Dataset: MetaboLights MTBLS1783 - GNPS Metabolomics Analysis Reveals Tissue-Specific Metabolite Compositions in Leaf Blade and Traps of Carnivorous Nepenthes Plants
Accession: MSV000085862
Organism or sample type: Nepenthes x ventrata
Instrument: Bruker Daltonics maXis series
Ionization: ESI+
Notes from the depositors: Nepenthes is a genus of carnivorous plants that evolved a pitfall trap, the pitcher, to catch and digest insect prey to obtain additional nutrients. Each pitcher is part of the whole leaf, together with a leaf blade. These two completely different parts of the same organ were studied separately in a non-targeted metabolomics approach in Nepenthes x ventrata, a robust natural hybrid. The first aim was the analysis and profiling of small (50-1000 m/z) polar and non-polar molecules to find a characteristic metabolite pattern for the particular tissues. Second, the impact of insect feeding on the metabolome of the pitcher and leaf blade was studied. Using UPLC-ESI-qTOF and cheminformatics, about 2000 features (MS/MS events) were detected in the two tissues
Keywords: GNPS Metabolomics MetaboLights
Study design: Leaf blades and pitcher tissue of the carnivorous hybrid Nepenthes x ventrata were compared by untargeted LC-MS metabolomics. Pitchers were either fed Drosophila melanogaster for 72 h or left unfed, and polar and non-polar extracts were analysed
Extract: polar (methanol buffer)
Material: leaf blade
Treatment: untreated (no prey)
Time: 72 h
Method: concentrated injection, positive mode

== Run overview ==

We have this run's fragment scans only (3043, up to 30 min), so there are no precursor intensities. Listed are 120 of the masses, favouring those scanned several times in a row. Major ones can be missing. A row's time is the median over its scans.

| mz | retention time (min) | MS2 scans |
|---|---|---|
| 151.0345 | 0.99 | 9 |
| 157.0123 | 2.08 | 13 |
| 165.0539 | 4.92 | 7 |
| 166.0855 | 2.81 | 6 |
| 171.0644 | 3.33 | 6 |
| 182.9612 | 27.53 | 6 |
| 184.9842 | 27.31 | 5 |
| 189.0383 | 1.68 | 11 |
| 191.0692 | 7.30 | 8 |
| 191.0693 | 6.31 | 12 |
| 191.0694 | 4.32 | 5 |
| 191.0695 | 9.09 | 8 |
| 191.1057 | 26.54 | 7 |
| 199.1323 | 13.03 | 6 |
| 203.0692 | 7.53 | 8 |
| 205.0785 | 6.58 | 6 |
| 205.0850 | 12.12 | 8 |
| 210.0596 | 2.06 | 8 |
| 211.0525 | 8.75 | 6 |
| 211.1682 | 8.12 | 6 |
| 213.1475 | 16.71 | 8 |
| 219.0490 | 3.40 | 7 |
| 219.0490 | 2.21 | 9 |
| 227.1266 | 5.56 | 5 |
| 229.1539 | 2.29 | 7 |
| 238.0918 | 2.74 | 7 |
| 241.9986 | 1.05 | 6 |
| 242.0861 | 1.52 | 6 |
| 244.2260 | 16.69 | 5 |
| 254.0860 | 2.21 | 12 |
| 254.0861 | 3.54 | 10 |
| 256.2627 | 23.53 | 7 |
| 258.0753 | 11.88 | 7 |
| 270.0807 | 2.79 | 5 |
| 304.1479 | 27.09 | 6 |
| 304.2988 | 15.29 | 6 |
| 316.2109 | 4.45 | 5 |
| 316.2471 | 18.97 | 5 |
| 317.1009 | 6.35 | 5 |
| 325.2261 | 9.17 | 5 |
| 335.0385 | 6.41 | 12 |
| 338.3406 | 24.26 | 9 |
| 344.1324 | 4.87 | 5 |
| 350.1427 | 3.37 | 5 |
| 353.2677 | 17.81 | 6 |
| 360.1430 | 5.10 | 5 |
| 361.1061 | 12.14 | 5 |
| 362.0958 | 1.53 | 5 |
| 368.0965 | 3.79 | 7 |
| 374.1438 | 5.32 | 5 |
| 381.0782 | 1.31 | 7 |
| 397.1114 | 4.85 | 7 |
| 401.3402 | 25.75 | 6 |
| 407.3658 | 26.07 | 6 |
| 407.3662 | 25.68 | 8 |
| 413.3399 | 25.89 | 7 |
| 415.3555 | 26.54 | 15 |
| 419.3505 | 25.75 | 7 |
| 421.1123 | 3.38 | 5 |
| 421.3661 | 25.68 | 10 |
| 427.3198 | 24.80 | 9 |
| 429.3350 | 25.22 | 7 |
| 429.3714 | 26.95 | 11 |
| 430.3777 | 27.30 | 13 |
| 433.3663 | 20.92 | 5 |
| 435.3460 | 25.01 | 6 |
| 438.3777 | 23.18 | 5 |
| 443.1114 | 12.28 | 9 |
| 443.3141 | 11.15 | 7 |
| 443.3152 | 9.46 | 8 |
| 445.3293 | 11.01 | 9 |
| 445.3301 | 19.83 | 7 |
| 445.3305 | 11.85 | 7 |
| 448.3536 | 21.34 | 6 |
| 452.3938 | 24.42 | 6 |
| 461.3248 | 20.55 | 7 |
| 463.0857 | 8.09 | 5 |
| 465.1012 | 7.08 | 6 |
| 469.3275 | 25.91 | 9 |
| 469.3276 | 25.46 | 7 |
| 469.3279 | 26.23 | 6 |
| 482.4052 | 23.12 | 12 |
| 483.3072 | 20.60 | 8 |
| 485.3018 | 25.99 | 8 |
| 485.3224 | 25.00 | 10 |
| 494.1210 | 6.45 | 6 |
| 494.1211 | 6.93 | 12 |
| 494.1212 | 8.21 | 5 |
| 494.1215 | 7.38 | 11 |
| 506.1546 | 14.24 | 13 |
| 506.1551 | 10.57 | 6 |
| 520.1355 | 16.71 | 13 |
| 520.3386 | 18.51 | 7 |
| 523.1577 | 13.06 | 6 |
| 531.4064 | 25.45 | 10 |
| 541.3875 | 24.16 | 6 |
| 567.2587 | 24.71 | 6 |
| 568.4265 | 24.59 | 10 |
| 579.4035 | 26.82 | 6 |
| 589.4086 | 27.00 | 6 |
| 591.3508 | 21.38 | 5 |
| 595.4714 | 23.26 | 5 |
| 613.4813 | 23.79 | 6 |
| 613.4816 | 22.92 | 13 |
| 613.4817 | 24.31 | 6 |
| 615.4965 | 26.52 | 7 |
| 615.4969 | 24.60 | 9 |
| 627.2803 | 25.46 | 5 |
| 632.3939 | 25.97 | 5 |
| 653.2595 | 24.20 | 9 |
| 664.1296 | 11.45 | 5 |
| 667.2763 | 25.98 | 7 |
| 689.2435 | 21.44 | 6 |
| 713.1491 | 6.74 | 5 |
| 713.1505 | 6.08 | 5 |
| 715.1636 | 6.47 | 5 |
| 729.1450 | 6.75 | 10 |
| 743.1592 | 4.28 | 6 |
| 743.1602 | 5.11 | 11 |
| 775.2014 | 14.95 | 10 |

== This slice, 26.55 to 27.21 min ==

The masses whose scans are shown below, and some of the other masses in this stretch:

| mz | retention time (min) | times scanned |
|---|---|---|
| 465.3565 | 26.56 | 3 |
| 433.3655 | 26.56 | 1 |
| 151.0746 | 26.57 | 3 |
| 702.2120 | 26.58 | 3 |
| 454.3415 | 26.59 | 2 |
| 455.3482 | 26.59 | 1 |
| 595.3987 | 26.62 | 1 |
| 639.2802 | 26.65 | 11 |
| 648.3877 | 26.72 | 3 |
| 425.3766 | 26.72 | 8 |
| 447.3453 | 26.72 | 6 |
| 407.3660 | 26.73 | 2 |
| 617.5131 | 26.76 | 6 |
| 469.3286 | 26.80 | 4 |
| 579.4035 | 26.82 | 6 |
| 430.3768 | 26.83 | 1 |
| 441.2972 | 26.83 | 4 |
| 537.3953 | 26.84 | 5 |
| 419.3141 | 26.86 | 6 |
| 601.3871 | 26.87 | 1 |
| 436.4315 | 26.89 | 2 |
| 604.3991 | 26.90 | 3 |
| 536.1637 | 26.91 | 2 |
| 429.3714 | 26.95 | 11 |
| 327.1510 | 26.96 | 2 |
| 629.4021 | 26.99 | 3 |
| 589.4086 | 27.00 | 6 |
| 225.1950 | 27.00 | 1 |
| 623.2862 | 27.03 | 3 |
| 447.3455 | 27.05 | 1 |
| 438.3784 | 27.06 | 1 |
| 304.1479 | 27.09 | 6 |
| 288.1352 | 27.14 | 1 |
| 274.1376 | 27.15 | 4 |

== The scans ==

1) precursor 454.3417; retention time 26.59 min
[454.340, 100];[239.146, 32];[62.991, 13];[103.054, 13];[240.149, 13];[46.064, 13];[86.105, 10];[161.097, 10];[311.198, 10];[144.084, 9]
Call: Small ions: 103.054 C8H7+, 46.064 C2H8N+. Formula: undetermined. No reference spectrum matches.

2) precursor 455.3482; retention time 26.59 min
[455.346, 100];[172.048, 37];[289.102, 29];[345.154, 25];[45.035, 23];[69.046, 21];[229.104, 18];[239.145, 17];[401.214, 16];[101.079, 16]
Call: The ion is C28H48NaO3+. Another ion of the same compound would help confirm this.

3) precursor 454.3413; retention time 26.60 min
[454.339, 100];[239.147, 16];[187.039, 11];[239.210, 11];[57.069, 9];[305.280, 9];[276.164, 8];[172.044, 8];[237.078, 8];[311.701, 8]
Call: Small ions: 57.069 C4H9+. Formula: undetermined. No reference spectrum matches.

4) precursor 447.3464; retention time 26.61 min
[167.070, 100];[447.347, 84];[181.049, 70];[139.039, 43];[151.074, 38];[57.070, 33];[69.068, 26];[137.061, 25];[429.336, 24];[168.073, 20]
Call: The ion is C28H47O4+. A better scan would help confirm this. (p = 0.94).
Ranked candidates for C28H46O4 [M+H]+:
- Cc1c(O)cc2c(c1C(=O)O)OC(C)(CCCC(C)CCCC(C)CCCC(C)C)CC2, p=0.25
- CC(=O)c1c(O)cc2c(c1O)CCC(C)(CCCC(C)CCCC(C)CCCC(C)C)O2, p=0.06
- CC(=O)c1c(O)cc(O)c2c1OC(C)(CCCC(C)CCCC(C)CCCC(C)C)CC2, p=0.04
- not listed, p=0.65
Assigned peaks:
- 57.070 C4H9+
- 139.039 C7H7O3+
- 151.074 C9H11O2+
- 167.070 C9H11O3+
- 181.049 C9H9O4+
- 429.336 C28H45O3+ (H2O lost)
- 447.347 C28H47O4+ precursor

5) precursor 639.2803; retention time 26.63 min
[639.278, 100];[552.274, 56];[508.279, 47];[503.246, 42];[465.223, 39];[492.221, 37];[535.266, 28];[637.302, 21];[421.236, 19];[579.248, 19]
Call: Tentative composition C36H39N4O7+. A better scan would help confirm this. (p = 0.75).
Assigned peaks:
- 465.223 C26H31N3O5+•
- 508.279 C32H36N4O2+•
- 552.274 C35H38NO5+ (CHN3O2 lost)
- 579.248 C35H35N2O6+ (CH4N2O lost)
- 639.278 C36H39N4O7+ precursor

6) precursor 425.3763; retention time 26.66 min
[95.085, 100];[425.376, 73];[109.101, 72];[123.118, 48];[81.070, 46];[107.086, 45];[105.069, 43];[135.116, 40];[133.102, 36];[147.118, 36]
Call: The ion is C30H49O+.

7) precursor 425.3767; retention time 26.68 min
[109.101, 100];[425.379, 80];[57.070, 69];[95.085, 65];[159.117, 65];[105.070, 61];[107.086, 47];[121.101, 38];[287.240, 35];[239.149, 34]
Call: Tentative formulas, best first: C30H49O+, score 0.93. Assuming C30H49O+: assigned ions: 159.117 C12H15+, 121.101 C9H13+, 109.101 C8H13+, 107.086 C8H11+, 105.070 C8H9+, 95.085 C7H11+, 57.070 C4H9+. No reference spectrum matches.

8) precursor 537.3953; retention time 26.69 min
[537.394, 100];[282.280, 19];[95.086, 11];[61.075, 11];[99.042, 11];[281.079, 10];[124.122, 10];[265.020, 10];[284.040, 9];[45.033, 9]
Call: Small ions: 95.086 C7H11+, 61.075 C2H9N2+, 45.033 C2H5O+. Formula: undetermined. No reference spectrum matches.

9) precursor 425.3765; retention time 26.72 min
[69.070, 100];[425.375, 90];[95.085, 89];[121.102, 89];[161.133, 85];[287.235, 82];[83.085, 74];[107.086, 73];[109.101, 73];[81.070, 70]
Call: Ion C30H49O+, likely [M+H]+ of C30H48O; structure open. (p = 0.85).
Ranked candidates:
- Protopanaxadiol, CC(C)=CCCC(C)(O)C1CCC2(C)C1C(O)CC1C3(C)CCC(O)C(C)(C)C3CCC12C as [M+H-2H2O]+, p=0.17
- C=C(CCC(C)C1CC=C2C3=C(CCC21C)C1(C)CCC(O)C(C)(C)C1CC3)C(C)C as [M+H]+, p=0.08
- not listed, p=0.75
Assigned peaks:
- 69.070 C5H9+
- 81.070 C6H9+
- 83.085 C6H11+
- 95.085 C7H11+
- 107.086 C8H11+
- 109.101 C8H13+
- 287.235 C20H31O+ (C10H18 lost)
- 425.375 C30H49O+ precursor

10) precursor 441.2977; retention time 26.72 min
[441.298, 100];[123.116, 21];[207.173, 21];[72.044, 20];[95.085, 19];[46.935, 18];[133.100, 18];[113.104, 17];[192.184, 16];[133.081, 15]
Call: Tentative composition C26H42NaO4+. Another ion of the same compound would help confirm this.

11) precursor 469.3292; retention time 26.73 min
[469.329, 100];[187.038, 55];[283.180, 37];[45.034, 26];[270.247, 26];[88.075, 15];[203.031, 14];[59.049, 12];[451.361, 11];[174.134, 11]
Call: Tentative composition C30H45O4+.

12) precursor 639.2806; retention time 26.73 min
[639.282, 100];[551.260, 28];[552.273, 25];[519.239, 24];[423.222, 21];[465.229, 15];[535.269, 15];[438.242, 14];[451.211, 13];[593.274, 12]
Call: Tentative composition C36H39N4O7+. A better scan would help confirm this. (p = 0.51).
Assigned peaks:
- 423.222 C20H31N4O6+
- 438.242 C30H32NO2+
- 465.229 C34H29N2+
- 552.273 C35H38NO5+ (CHN3O2 lost)
- 593.274 C35H37N4O5+ (CH2O2 lost)
- 639.282 C36H39N4O7+ precursor

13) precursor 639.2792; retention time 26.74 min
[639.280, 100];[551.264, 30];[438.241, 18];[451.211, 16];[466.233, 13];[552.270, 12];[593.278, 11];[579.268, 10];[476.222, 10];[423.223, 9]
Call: Tentative composition C36H39N4O7+. A better scan would help confirm this. (p = 0.71).
Assigned peaks:
- 423.223 C20H31N4O6+
- 438.241 C30H32NO2+
- 466.233 C26H32N3O5+ (C10H7NO2 lost)
- 476.222 C32H30NO3+ (C4H9N3O4 lost)
- 551.264 C33H35N4O4+ (C3H4O3 lost)
- 579.268 C35H37N3O5+•
- 639.280 C36H39N4O7+ precursor

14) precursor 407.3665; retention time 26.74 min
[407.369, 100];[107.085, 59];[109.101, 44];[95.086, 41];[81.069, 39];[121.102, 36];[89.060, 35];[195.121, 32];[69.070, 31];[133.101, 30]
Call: Small ions: 133.101 C10H13+, 109.101 C8H13+, 107.085 C8H11+, 95.086 C7H11+, 89.060 C4H9O2+, 81.069 C6H9+, 69.070 C5H9+. Possible markers: 89.060 (polyethylene glycol unit). Formula: undetermined. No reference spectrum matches.

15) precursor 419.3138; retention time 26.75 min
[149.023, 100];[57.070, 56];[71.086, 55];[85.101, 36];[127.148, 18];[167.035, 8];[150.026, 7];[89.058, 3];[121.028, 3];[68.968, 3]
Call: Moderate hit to Diisononyl phthalate, CC(C)CCCCCCOC(=O)c1ccccc1C(=O)OCCCCCCC(C)C; C26H42O4 as [M+H]+. The formula is firmer than the structure.
Assigned peaks:
- 57.070 C4H9+
- 71.086 C5H11+
- 85.101 C6H13+
- 121.028 C7H5O2+
- 149.023 C8H5O3+

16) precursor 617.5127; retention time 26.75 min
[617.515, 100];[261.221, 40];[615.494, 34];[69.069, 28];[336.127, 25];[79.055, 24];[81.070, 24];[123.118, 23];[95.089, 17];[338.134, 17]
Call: Tentative composition C39H69O5+.

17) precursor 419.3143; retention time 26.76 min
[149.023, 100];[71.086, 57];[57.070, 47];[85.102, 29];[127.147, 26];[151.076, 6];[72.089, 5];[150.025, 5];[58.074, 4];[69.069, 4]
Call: Tentative formulas, best first: C26H43O4+, score 0.84. If right, neutral C26H42O4, [M+H]+. Assuming C26H43O4+: assigned product ions: 149.023 C8H5O3+, 127.147 C9H19+, 71.086 C5H11+, 57.070 C4H9+. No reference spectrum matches.

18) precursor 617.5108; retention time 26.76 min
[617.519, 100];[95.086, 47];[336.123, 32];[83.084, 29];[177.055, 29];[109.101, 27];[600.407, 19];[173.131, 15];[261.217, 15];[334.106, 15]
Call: Small ions: 173.131 C13H17+, 109.101 C8H13+, 95.086 C7H11+, 83.084 C6H11+. Formula: undetermined. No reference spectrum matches.

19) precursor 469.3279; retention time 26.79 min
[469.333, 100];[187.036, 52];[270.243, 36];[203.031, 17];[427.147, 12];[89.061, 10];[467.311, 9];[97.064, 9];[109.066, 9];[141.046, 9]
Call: Formula: undetermined. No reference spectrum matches.

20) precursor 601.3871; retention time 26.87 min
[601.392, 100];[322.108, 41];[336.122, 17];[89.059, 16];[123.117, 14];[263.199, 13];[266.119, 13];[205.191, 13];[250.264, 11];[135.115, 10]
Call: Small ions: 123.117 C9H15+, 89.059 C4H9O2+. Possible markers: 89.059 (polyethylene glycol unit). Formula: undetermined. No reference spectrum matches.

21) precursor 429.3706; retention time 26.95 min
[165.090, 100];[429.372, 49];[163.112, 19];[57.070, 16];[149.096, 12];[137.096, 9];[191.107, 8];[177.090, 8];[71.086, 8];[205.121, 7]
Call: The ion is C29H49O2+. (p = 0.99).
Ranked candidates:
- Cc1c(C)c2c(c(C)c1O)C=CC(C)(CCCC(C)CCCC(C)CCCC(C)C)O2 as [M+H]+, p=0.12
- Tocopherylquinone, CC1=C(C)C(=O)C(CCC(C)(O)CCCC(C)CCCC(C)CCCC(C)C)=C(C)C1=O as [M+H-H2O]+, p=0.09
- Cc1c(C)c2c(c(C)c1O)CCC(C)(CCCC(C)CCCC(C)CCCC(C)(C)O)O2 as [M+H-H2O]+, p=0.04
- 13-hydroxy-alpha-tocopherol, Cc1c(C)c2c(c(C)c1O)CCC(C)(CCCC(C)CCCC(C)CCCC(C)CO)O2 as [M+H-H2O]+, p=0.03
- not listed, p=0.72
Assigned peaks:
- 57.070 C4H9+
- 71.086 C5H11+
- 137.096 C9H13O+
- 149.096 C10H13O+
- 163.112 C11H15O+
- 165.090 C10H13O2+
- 177.090 C11H13O2+
- 205.121 C13H17O2+
- 429.372 C29H49O2+ precursor

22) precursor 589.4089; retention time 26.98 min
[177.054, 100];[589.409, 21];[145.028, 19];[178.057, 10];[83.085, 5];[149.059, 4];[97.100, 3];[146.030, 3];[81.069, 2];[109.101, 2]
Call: Tentative composition C35H57O7+. (p = 0.80).
Assigned peaks:
- 83.085 C6H11+
- 145.028 C9H5O2+
- 149.059 C9H9O2+
- 177.054 C10H9O3+
- 589.409 C35H57O7+ precursor

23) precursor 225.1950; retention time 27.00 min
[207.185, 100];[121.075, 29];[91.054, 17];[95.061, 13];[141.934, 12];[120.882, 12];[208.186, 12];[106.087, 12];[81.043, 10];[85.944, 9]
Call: Ion C13H25N2O+, likely [M+H]+ of C13H24N2O; structure open. (p = 0.94).
Assigned peaks:
- 91.054 C7H7+
- 95.061 C5H7N2+ (C8H18O lost)
- 121.075 C7H9N2+
- 207.185 C13H23N2+ (H2O lost)

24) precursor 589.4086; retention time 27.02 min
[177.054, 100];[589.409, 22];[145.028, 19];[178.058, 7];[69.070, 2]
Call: Tentative composition C35H57O7+. (p = 0.80).
Assigned peaks:
- 145.028 C9H5O2+
- 177.054 C10H9O3+
- 589.409 C35H57O7+ precursor

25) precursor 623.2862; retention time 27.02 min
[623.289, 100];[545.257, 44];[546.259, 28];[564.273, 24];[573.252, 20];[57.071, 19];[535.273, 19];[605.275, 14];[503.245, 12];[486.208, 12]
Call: Mass differences fit H2O to 605.275. Formula: undetermined. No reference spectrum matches.

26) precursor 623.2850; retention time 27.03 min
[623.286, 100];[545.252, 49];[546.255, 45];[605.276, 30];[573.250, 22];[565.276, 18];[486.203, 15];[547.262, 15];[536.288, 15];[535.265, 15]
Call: Tentative composition C36H39N4O6+. A better scan would help confirm this. (p = 0.73).
Ranked candidates for C36H38N4O6 [M+H]+:
- CCC1=C(C)C(=O)NC1=Cc1[nH]c(C#CC#Cc2[nH]c(C=C3NC(=O)C(C)=C3CC)c(C)c2CCC(=O)O)c(CCC(=O)O)c1C, p=0.24
- not listed, p=0.76
Assigned peaks:
- 486.203 C33H28NO3+ (C3H11N3O3 lost)
- 536.288 C34H38N3O3+ (C2HNO3 lost)
- 545.252 C34H33N4O3+ (C2H6O3 lost)
- 546.255 C31H36N3O6+ (C5H3N lost)
- 573.250 C35H33N4O4+
- 605.276 C36H37N4O5+ (H2O lost)
- 623.286 C36H39N4O6+ precursor

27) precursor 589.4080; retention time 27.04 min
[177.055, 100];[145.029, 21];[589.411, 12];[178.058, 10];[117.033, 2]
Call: Tentative composition C35H57O7+. (p = 0.80).
Assigned peaks:
- 145.029 C9H5O2+
- 177.055 C10H9O3+
- 589.411 C35H57O7+ precursor

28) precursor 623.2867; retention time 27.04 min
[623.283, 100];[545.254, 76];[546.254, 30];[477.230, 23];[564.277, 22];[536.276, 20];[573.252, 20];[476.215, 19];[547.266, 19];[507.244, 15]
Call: Ion C36H39N4O6+, likely [M+H]+ of C36H38N4O6; structure open. A better scan would help confirm this. (p = 0.73).
Ranked candidates for C36H38N4O6 [M+H]+:
- CCC1=C(C)C(=O)NC1=Cc1[nH]c(C#CC#Cc2[nH]c(C=C3NC(=O)C(C)=C3CC)c(C)c2CCC(=O)O)c(CCC(=O)O)c1C, p=0.28
- not listed, p=0.72
Assigned peaks:
- 476.215 C27H30N3O5+ (C9H9NO lost)
- 477.230 C35H29N2+
- 536.276 C35H38NO4+ (CHN3O2 lost)
- 545.254 C34H33N4O3+ (C2H6O3 lost)
- 623.283 C36H39N4O6+ precursor

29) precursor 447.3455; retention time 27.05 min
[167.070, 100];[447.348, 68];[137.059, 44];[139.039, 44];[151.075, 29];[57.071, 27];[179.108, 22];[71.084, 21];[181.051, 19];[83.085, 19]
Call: Tentative formulas, best first: C28H47O4+, score 0.72. Assuming C28H47O4+: assigned ions: 167.070 C9H11O3+, 151.075 C9H11O2+, 139.039 C7H7O3+, 137.059 C8H9O2+, 83.085 C6H11+. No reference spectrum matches.

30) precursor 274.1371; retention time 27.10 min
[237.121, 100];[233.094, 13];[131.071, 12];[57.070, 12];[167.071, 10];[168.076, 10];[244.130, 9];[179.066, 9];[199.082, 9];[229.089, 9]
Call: Small ions: 57.070 C4H9+. Formula: undetermined. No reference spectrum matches.

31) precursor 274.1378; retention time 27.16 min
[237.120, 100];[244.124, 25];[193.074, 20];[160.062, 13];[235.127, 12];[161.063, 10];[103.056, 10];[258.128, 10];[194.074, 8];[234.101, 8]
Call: Formula: undetermined. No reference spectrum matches.

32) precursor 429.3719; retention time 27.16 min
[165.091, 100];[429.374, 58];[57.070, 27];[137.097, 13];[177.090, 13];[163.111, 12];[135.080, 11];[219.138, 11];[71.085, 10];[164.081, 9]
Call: Tentative formulas, best first: C29H49O2+, score 0.58. Assuming C29H49O2+: peaks explained: 219.138 C14H19O2+, 177.090 C11H13O2+, 165.091 C10H13O2+, 163.111 C11H15O+, 135.080 C9H11O+, 71.085 C5H11+, 57.070 C4H9+. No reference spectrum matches.

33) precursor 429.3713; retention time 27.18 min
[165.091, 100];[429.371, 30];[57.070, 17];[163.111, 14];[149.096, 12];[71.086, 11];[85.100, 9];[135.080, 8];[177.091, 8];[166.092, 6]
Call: Ion C29H49O2+, likely [M+H]+ of C29H48O2; structure open. (p = 0.77). Likely class: Prenol lipids.
Assigned peaks:
- 57.070 C4H9+
- 71.086 C5H11+
- 85.100 C6H13+
- 135.080 C9H11O+
- 149.096 C10H13O+
- 163.111 C11H15O+
- 165.091 C10H13O2+
- 429.371 C29H49O2+ precursor

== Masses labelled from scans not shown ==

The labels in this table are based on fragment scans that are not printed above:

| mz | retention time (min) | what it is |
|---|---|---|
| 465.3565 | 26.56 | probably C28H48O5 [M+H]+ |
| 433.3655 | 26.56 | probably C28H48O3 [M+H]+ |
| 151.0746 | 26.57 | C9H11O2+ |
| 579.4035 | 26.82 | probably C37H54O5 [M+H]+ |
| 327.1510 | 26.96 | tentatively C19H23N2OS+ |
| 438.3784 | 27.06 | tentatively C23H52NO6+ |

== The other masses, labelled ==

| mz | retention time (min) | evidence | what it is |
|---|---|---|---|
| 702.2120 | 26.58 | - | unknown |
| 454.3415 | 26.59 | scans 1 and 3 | unknown |
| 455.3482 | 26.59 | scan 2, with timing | probably [M+Na]+ of the molecule that gives 433.3655 (C28H48O3) |
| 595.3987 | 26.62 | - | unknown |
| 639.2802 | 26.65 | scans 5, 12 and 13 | tentatively C36H39N4O7+ |
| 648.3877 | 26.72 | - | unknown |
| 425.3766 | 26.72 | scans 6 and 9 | probably C30H48O [M+H]+ |
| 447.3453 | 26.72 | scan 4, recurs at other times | probably C28H47O4+ (perhaps background, or a peak's tail) |
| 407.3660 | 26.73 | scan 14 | unknown |
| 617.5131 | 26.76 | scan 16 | tentatively C39H69O5+ |
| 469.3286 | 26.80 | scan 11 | tentatively C30H45O4+ |
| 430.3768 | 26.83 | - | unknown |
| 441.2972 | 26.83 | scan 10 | tentatively C26H42NaO4+ |
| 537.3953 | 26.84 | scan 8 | unknown |
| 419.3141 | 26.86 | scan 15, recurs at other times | tentatively Diisononyl phthalate or an isomer, C26H42O4 [M+H]+, usually a lab contaminant (perhaps background, or a peak's tail) |
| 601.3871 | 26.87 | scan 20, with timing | probably [M+Na]+ of the molecule that gives 579.4035 (C37H54O5) |
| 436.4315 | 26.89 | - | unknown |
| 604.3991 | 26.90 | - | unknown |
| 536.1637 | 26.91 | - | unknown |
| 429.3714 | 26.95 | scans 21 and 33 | probably C29H48O2 [M+H]+ |
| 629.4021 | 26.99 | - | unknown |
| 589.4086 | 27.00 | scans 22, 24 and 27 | tentatively C35H57O7+ |
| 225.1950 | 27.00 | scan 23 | probably C13H24N2O [M+H]+ |
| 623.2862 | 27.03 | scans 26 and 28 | probably C36H38N4O6 [M+H]+ |
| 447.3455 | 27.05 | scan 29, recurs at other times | unknown (perhaps background, or a peak's tail) |
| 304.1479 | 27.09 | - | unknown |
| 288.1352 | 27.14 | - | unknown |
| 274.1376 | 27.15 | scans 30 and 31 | unknown |

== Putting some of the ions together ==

- At 26.56 min, 2 masses probably come from one molecule, C28H48O3: 433.3655 [M+H]+ and 455.3482 [M+Na]+.
- At 26.82 min, 2 masses probably come from one molecule, C37H54O5: 579.4035 [M+H]+ and 601.3871 [M+Na]+.